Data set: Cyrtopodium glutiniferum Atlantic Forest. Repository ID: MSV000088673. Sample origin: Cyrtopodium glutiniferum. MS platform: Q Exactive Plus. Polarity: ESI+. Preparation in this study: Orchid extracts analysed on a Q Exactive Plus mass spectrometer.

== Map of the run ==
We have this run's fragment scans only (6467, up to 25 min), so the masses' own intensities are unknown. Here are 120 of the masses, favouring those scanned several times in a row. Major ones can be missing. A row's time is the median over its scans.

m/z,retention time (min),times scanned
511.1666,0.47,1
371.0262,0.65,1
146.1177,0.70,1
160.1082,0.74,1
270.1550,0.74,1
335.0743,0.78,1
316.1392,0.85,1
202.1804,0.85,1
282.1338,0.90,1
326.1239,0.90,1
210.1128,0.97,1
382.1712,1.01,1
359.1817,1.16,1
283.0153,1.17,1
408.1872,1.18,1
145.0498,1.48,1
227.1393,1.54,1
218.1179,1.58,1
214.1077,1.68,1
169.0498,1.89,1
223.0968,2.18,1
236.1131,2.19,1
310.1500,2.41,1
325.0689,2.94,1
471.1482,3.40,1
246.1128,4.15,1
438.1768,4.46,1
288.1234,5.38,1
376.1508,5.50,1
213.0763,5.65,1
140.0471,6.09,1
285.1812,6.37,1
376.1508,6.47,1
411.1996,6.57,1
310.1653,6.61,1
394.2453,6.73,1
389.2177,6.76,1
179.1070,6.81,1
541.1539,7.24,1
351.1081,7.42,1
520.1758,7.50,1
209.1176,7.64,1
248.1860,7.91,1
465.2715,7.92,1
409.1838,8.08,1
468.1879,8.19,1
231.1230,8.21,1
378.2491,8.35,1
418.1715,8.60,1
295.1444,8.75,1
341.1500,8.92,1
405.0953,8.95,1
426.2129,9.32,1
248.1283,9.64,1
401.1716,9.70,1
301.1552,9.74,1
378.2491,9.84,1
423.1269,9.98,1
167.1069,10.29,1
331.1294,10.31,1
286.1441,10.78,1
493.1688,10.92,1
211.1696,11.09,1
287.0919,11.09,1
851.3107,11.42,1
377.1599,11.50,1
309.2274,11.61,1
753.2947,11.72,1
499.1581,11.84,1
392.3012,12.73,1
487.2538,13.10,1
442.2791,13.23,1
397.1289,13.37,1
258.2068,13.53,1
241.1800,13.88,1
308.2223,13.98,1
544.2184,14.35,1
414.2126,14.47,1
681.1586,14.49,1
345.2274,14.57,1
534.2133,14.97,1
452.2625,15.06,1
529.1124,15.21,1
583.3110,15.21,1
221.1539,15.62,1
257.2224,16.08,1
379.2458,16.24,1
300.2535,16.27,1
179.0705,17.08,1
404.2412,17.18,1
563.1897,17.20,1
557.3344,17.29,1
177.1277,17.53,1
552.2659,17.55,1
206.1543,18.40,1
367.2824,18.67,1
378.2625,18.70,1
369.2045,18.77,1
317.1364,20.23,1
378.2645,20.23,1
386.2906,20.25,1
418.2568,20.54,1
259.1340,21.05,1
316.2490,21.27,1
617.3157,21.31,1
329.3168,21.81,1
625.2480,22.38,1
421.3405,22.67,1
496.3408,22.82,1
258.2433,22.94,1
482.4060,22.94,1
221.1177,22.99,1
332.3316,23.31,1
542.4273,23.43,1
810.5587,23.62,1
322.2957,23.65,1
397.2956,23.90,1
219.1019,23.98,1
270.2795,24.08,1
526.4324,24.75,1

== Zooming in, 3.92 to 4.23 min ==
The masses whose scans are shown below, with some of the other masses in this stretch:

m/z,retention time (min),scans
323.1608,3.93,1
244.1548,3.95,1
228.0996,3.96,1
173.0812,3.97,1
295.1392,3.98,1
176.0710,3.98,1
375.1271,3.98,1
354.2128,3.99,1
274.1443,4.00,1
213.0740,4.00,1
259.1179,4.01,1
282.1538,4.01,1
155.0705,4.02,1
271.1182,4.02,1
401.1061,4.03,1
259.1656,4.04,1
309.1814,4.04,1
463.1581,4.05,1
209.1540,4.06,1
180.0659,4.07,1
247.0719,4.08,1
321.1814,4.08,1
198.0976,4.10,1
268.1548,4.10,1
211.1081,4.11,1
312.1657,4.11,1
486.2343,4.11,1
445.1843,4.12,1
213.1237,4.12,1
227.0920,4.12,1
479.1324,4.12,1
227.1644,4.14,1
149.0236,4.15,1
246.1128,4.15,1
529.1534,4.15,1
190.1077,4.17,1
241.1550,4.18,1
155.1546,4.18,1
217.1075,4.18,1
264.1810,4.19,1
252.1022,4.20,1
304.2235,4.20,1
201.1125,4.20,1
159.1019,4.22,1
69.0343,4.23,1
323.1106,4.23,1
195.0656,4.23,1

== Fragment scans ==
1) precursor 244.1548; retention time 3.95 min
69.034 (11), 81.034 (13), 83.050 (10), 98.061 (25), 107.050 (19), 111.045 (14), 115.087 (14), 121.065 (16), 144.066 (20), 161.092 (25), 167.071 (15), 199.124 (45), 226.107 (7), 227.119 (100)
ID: Tentative composition C12H22NO4+. This spectrum alone may not be enough to confirm it. Much of the strong signal is not assigned to this ion.

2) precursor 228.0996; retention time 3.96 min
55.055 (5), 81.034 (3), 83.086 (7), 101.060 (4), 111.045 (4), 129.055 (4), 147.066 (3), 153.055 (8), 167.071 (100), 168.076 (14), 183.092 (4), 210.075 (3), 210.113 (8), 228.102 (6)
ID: Low-mass fragments fit 153.055 C8H9O3+, 83.086 C6H11+. No confident formula. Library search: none.

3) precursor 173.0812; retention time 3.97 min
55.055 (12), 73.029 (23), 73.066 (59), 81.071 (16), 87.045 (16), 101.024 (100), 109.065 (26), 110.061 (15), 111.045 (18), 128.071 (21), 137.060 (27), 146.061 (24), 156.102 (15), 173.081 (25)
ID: Ion formula C8H13O4+; adduct and structure open.
Assigned peaks:
  55.055: C4H7+
  73.029: C3H5O2+
  73.066: C4H9O+
  81.071: C6H9+ (loss of C2H4O4)
  87.045: C4H7O2+ (loss of C4H6O2)
  101.024: C4H5O3+ (loss of C4H8O)
  109.065: C7H9O+ (loss of CH2O2 + H2O)
  111.045: C6H7O2+ (loss of C2H6O2)
  137.060: C8H9O2+ (loss of 2 H2O)
  173.081: C8H13O4+ (precursor)

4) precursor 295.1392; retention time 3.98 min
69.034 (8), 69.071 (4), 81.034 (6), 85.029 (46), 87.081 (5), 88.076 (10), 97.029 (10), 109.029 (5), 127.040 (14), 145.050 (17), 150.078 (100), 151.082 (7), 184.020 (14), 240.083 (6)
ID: Likely formula C12H22O8 ([M+H]+, ion C12H23O8+). Much of the strong signal is not assigned to this ion.

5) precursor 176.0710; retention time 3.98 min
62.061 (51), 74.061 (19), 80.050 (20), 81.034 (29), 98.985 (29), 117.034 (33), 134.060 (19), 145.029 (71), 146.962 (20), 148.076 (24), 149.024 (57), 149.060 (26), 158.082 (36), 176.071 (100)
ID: Ion formula C10H10NO2+; adduct and structure open.
Assigned peaks:
  80.050: C5H6N+ (loss of C5H4O2)
  81.034: C5H5O+ (loss of C5H5NO)
  117.034: C8H5O+ (loss of C2H5NO)
  134.060: C8H8NO+ (loss of C2H2O)
  145.029: C9H5O2+ (loss of CH5N)
  148.076: C9H10NO+ (loss of CO)
  149.060: C9H9O2+ (loss of HCN)
  176.071: C10H10NO2+ (precursor)

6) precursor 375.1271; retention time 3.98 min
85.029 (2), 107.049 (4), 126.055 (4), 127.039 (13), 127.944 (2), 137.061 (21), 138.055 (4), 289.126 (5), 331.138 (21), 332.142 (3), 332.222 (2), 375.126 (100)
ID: Likely formula C14H24O10 ([M+Na]+, ion C14H24NaO10+). This ion alone may not settle the call.
Assigned peaks:
  85.029: C4H5O2+
  107.049: C7H7O+
  127.039: C6H7O3+
  137.061: C8H9O2+
  331.138: C13H24NaO8+ (loss of CO2)
  375.126: C14H24NaO10+ (precursor)

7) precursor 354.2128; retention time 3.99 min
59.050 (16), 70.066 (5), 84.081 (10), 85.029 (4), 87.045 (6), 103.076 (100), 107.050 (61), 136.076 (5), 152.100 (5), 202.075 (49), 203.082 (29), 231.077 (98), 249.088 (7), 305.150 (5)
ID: Low-mass fragments fit 107.050 C7H7O+, 103.076 C5H11O2+, 87.045 C4H7O2+, 84.081 C5H10N+. No confident formula. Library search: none.

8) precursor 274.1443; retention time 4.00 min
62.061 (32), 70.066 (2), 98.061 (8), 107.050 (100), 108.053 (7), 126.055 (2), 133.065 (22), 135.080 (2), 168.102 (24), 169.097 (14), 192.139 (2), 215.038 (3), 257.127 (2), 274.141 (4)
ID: Likely formula C16H19NO3 ([M+H]+, ion C16H20NO3+).
Assigned peaks:
  62.061: C2H8NO+
  98.061: C5H8NO+
  107.050: C7H7O+
  133.065: C9H9O+
  168.102: C9H14NO2+
Structure candidates for C16H19NO3 [M+H]+, most likely first:
  OCCN(Cc1ccccc1O)Cc1ccccc1O, p=0.32
  none of these, p=0.68

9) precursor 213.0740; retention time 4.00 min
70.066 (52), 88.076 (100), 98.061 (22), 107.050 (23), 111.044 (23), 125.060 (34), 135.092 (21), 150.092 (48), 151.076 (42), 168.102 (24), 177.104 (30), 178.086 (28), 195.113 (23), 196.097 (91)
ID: Low-mass fragments fit 70.066 C4H8N+. No confident formula. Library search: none.

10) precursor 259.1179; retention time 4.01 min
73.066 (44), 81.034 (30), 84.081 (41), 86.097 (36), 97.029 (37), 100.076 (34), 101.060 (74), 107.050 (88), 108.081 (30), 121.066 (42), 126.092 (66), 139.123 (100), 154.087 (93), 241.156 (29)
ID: Low-mass fragments fit 154.087 C8H12NO2+, 139.123 C8H15N2+, 126.092 C7H12NO+, 121.066 C8H9O+, 108.081 C7H10N+, 107.050 C7H7O+, 101.060 C5H9O2+, 100.076 C5H10NO+, 97.029 C5H5O2+, 86.097 C5H12N+, 84.081 C5H10N+, 81.034 C5H5O+. No confident formula. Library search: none.

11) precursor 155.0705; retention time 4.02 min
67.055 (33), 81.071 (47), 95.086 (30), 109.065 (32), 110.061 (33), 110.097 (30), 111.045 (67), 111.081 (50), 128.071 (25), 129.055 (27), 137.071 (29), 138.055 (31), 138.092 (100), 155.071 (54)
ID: Neutral losses: CO2 to 111.081, CH2O2 to 109.065, C2H2O3 to 81.071. Low-mass fragments fit 129.055 C6H9O3+, 111.081 C7H11O+, 111.045 C6H7O2+, 110.061 C6H8NO+, 109.065 C7H9O+, 95.086 C7H11+, 81.071 C6H9+. No confident formula. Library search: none.

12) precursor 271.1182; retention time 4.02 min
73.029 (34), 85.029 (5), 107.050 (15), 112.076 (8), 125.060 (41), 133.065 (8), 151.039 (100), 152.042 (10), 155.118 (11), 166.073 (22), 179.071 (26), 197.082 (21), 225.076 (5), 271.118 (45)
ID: Neutral losses: C6H10O4 to 125.060. Candidate ion formulas, none certain: C13H19O6+, score 0.57. If right, neutral C13H18O6, [M+H]+. Assuming C13H19O6+: fragments: 197.082 C10H13O4+, 179.071 C10H11O3+, 151.039 C8H7O3+, 133.065 C9H9O+, 125.060 C7H9O2+, 107.050 C7H7O+, 85.029 C4H5O2+, 73.029 C3H5O2+. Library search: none.

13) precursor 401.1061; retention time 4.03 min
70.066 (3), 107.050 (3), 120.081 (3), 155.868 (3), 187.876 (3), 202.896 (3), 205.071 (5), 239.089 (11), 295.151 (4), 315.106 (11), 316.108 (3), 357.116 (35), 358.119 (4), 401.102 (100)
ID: Neutral losses: CO2 to 357.116, C3H2O3 to 315.106. Low-mass fragments fit 120.081 C8H10N+, 107.050 C7H7O+. No confident formula. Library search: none.

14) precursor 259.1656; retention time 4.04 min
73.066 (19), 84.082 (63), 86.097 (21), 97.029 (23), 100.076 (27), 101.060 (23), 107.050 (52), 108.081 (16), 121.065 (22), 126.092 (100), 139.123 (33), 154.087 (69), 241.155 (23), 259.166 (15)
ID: Likely formula C12H22N2O4 ([M+H]+, ion C12H23N2O4+).
Assigned peaks:
  73.066: C4H9O+
  84.082: C5H10N+
  86.097: C5H12N+
  97.029: C5H5O2+
  100.076: C5H10NO+
  101.060: C5H9O2+
  107.050: C7H7O+
  108.081: C7H10N+
  121.065: C8H9O+
  126.092: C7H12NO+
  139.123: C8H15N2+
  154.087: C8H12NO2+
  241.155: C12H21N2O3+ (loss of H2O)
  259.166: C12H23N2O4+ (precursor)

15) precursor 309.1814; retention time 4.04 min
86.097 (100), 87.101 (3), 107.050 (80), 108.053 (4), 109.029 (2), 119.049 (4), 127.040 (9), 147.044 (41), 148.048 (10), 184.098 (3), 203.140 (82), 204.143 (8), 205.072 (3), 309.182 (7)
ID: Likely formula C16H24N2O4 ([M+H]+, ion C16H25N2O4+). Class: Carboxylic acids and derivatives.
Assigned peaks:
  86.097: C5H12N+
  107.050: C7H7O+
  127.040: C6H7O3+
  147.044: C9H7O2+
  203.140: C9H19N2O3+
  309.182: C16H25N2O4+ (precursor)

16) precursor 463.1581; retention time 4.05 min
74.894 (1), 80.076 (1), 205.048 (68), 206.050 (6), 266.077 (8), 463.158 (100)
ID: Likely formula C21H28O10 ([M+Na]+, ion C21H28NaO10+).
Assigned peaks:
  205.048: C9H10NaO4+
  266.077: C11H15NaO6+•
  463.158: C21H28NaO10+ (precursor)
Structure candidates for C21H28O10 [M+Na]+, most likely first:
  COc1cc(C(O)C(CO)Oc2c(OC)cc(C(O)C(O)CO)cc2OC)ccc1O, p=0.23
  none of these, p=0.77

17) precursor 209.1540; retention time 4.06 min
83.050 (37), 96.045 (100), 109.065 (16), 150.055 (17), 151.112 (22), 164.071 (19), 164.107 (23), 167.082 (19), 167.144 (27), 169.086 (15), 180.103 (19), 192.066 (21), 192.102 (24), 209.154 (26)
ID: Ion formula C13H21O2+; adduct and structure open. This scan alone may not settle the call.

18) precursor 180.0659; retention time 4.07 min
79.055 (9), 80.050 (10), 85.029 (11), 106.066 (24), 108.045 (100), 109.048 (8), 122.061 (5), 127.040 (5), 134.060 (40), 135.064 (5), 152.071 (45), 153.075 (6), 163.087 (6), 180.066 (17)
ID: Ion formula C9H10NO3+; adduct and structure open.
Assigned peaks:
  79.055: C6H7+
  80.050: C5H6N+
  85.029: C4H5O2+ (loss of C5H5NO)
  106.066: C7H8N+ (loss of C2H2O3)
  108.045: C6H6NO+ (loss of C3H4O2)
  122.061: C7H8NO+ (loss of C2H2O2)
  127.040: C6H7O3+ (loss of C3H3N)
  134.060: C8H8NO+ (loss of CH2O2)
  152.071: C8H10NO2+ (loss of CO)
  180.066: C9H10NO3+ (precursor)
Structure candidates, most likely first:
  2-[2-formyl-5-(hydroxymethyl)pyrrol-1-yl]propanoic acid, CC(C(=O)O)n1c(C=O)ccc1CO as [M+H-H2O]+ (in silico), p=0.17
  CC1C(=O)OCc2ccc(C=O)n21 as [M+H]+, p=0.04
  none of these, p=0.79

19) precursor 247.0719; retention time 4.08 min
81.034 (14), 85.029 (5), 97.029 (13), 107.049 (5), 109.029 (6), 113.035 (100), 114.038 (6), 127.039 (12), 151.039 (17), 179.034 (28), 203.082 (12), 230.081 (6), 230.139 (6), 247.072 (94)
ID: Tentative composition C12H11N2O4+.
Assigned peaks:
  81.034: C5H5O+
  85.029: C4H5O2+
  97.029: C5H5O2+
  107.049: C7H7O+
  109.029: C6H5O2+
  113.035: C4H5N2O2+
  127.039: C6H7O3+
  151.039: C8H7O3+ (loss of C4H4N2O)
  179.034: C9H7O4+ (loss of C3H4N2)
  203.082: C11H11N2O2+ (loss of CO2)
  247.072: C12H11N2O4+ (precursor)

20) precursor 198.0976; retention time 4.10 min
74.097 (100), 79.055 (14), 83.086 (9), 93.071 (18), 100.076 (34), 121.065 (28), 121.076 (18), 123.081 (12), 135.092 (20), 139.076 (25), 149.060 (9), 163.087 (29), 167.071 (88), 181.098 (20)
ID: Tentative composition C6H16NO6+. Much of the strong signal is not assigned to this ion.

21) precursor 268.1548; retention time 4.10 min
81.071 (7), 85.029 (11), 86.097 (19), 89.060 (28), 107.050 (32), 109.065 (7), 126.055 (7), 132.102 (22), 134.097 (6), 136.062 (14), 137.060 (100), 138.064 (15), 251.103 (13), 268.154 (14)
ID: Likely formula C14H21NO4 ([M+H]+, ion C14H22NO4+).
Assigned peaks:
  81.071: C6H9+
  85.029: C4H5O2+
  86.097: C5H12N+
  107.050: C7H7O+
  109.065: C7H9O+
  126.055: C6H8NO2+
  132.102: C6H14NO2+
  134.097: C9H12N+
  136.062: C4H10NO4+
  137.060: C8H9O2+
  268.154: C14H22NO4+ (precursor)

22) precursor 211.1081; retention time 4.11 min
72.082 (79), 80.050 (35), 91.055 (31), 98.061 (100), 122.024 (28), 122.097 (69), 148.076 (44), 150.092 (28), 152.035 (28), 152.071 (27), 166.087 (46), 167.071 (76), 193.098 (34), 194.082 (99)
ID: Neutral losses: NH3 to 194.082, H2O to 193.098, CH3NO to 166.087, C3H9N to 152.035. Low-mass fragments fit 152.035 C7H6NO3+, 150.092 C9H12NO+, 148.076 C9H10NO+, 122.097 C8H12N+, 98.061 C5H8NO+, 91.055 C7H7+, 80.050 C5H6N+. No confident formula. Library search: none.

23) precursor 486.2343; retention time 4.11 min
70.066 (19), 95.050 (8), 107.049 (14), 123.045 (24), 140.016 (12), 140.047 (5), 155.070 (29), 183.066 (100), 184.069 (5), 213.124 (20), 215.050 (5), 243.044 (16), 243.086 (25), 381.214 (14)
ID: Low-mass fragments fit 123.045 C7H7O2+, 107.049 C7H7O+, 70.066 C4H8N+. No confident formula. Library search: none.

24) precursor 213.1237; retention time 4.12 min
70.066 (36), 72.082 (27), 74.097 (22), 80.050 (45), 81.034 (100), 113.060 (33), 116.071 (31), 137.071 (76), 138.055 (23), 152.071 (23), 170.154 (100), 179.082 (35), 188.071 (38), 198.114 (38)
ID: Tentative composition C10H17N2O3+. This ion alone may not settle the call.
Assigned peaks:
  70.066: C4H8N+
  72.082: C4H10N+
  74.097: C4H12N+
  80.050: C5H6N+
  81.034: C5H5O+
  113.060: C6H9O2+
  116.071: C5H10NO2+ (loss of C5H7NO)
  137.071: C7H9N2O+ (loss of C3H8O2)
  138.055: C7H8NO2+ (loss of C3H9NO)
  152.071: C8H10NO2+ (loss of C2H7NO)
  179.082: C9H11N2O2+

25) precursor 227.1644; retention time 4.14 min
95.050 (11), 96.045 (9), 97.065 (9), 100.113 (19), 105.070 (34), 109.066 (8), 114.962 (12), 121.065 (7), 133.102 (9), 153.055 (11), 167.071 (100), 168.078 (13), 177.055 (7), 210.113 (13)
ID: Tentative composition C13H23O3+. Much of the strong signal is not assigned to this ion.

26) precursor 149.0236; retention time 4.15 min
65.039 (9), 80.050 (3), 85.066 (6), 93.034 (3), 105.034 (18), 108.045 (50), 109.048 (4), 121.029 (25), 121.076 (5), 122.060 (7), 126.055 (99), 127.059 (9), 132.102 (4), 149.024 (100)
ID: Ion formula C8H5O3+; adduct and structure open. This scan alone may not settle the call.

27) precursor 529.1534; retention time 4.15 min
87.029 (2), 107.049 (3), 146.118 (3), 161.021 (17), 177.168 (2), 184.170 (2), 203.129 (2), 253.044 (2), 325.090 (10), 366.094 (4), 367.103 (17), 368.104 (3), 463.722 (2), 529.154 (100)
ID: Likely formula C21H30O14 ([M+Na]+, ion C21H30NaO14+). Class: Organooxygen compounds.
Assigned peaks:
  107.049: C7H7O+
  161.021: C7H6NaO3+
  203.129: C10H19O4+
  325.090: C13H18NaO8+
  366.094: C15H19NaO9+•
  367.103: C15H20NaO9+
  529.154: C21H30NaO14+ (precursor)

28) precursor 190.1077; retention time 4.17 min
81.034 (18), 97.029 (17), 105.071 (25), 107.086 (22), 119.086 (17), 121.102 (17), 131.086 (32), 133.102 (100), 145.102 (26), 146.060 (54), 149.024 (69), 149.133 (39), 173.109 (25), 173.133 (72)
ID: Tentative composition C8H16NO4+. This scan alone may not settle the call. Much of the strong signal is not assigned to this ion.

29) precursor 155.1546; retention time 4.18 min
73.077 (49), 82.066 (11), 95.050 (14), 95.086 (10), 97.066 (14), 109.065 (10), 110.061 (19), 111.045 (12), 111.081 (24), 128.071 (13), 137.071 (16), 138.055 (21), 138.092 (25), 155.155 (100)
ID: Tentative composition C9H19N2+. This spectrum alone may not be enough to confirm it.

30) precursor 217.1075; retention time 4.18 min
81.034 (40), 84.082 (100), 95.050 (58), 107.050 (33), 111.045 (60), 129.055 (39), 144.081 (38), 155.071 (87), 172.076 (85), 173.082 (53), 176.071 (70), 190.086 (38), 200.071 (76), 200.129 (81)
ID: Low-mass fragments fit 155.071 C8H11O3+, 144.081 C10H10N+, 129.055 C6H9O3+, 111.045 C6H7O2+, 95.050 C6H7O+, 84.082 C5H10N+, 81.034 C5H5O+. No confident formula. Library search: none.

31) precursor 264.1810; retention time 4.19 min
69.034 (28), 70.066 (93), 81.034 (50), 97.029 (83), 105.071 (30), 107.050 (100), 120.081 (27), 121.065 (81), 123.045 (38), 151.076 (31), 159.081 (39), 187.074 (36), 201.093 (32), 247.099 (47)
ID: Candidate ion formulas, none certain: C12H26NO5+, score 0.50. Assuming C12H26NO5+: assigned product ions: 151.076 C9H11O2+, 123.045 C7H7O2+, 121.065 C8H9O+, 107.050 C7H7O+, 105.071 C8H9+, 97.029 C5H5O2+, 81.034 C5H5O+, 69.034 C4H5O+. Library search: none.

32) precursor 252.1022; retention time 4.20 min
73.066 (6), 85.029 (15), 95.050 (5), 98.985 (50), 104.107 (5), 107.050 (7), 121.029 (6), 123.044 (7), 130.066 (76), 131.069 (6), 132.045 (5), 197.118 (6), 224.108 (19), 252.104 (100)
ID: Neutral losses: CO to 224.108. Low-mass fragments fit 130.066 C9H8N+, 107.050 C7H7O+, 104.107 C5H14NO+, 85.029 C4H5O2+, 73.066 C4H9O+. No confident formula. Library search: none.

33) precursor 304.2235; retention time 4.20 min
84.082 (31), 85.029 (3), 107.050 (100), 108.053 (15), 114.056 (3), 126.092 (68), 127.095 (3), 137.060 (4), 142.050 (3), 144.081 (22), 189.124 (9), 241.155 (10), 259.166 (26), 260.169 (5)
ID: Likely formula C14H26N2O4 ([M+NH4]+, ion C14H30N3O4+).
Assigned peaks:
  84.082: C5H10N+
  107.050: C7H7O+
  126.092: C7H12NO+
  144.081: C10H10N+
  189.124: C8H17N2O3+
  241.155: C12H21N2O3+
  259.166: C12H23N2O4+ (loss of C2H7N)

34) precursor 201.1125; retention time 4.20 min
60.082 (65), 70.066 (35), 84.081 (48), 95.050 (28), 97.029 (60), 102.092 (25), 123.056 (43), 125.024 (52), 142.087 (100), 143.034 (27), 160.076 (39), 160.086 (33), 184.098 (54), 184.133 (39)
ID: Low-mass fragments fit 142.087 C7H12NO2+, 97.029 C5H5O2+, 95.050 C6H7O+, 84.081 C5H10N+, 70.066 C4H8N+. No confident formula. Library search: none.

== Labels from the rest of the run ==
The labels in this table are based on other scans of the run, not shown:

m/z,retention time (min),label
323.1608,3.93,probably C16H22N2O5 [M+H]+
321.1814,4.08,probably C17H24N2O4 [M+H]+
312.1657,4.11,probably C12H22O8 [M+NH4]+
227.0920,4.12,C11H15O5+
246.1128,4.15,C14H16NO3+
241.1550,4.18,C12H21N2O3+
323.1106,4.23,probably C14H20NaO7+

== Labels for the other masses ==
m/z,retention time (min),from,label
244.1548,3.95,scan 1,tentatively C12H22NO4+ (the spectrum may be mixed)
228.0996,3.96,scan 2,no label
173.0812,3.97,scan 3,C8H13O4+
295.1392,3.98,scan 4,probably C12H22O8 [M+H]+ (the spectrum may be mixed)
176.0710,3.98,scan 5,C10H10NO2+
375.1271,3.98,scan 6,probably C14H24O10 [M+Na]+
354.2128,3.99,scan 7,no label
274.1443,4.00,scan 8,probably C16H19NO3 [M+H]+
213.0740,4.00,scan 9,no label
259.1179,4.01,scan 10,no label
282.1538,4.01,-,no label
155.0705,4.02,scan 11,no label
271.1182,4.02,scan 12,no label
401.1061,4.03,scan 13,no label
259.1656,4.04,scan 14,probably C12H22N2O4 [M+H]+
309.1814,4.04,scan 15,probably C16H24N2O4 [M+H]+
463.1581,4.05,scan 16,probably C21H28O10 [M+Na]+
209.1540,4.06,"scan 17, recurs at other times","probably C13H21O2+ (perhaps background, or a peak's tail)"
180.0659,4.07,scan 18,C9H10NO3+
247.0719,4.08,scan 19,tentatively C12H11N2O4+
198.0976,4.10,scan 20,tentatively C6H16NO6+ (the spectrum may be mixed)
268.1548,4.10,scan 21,probably C14H21NO4 [M+H]+
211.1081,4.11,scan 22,no label
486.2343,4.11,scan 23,no label
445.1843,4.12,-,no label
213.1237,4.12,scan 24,tentatively C10H17N2O3+
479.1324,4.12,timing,probably [M+K]+ of the molecule that gives 463.1581 (C21H28O10)
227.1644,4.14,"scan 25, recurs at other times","tentatively C13H23O3+ (the spectrum may be mixed) (perhaps background, or a peak's tail)"
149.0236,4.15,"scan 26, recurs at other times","probably C8H5O3+ (perhaps background, or a peak's tail)"
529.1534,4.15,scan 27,probably C21H30O14 [M+Na]+
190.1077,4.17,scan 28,tentatively C8H16NO4+ (the spectrum may be mixed)
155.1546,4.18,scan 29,tentatively C9H19N2+
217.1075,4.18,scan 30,no label
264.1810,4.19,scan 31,no label
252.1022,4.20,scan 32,no label
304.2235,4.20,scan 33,probably C14H26N2O4 [M+NH4]+
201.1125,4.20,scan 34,no label
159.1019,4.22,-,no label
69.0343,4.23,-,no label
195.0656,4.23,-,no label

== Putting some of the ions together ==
- At 4.05 min, 2 masses probably come from one molecule, C21H28O10: 463.1581 [M+Na]+ and 479.1324 [M+K]+.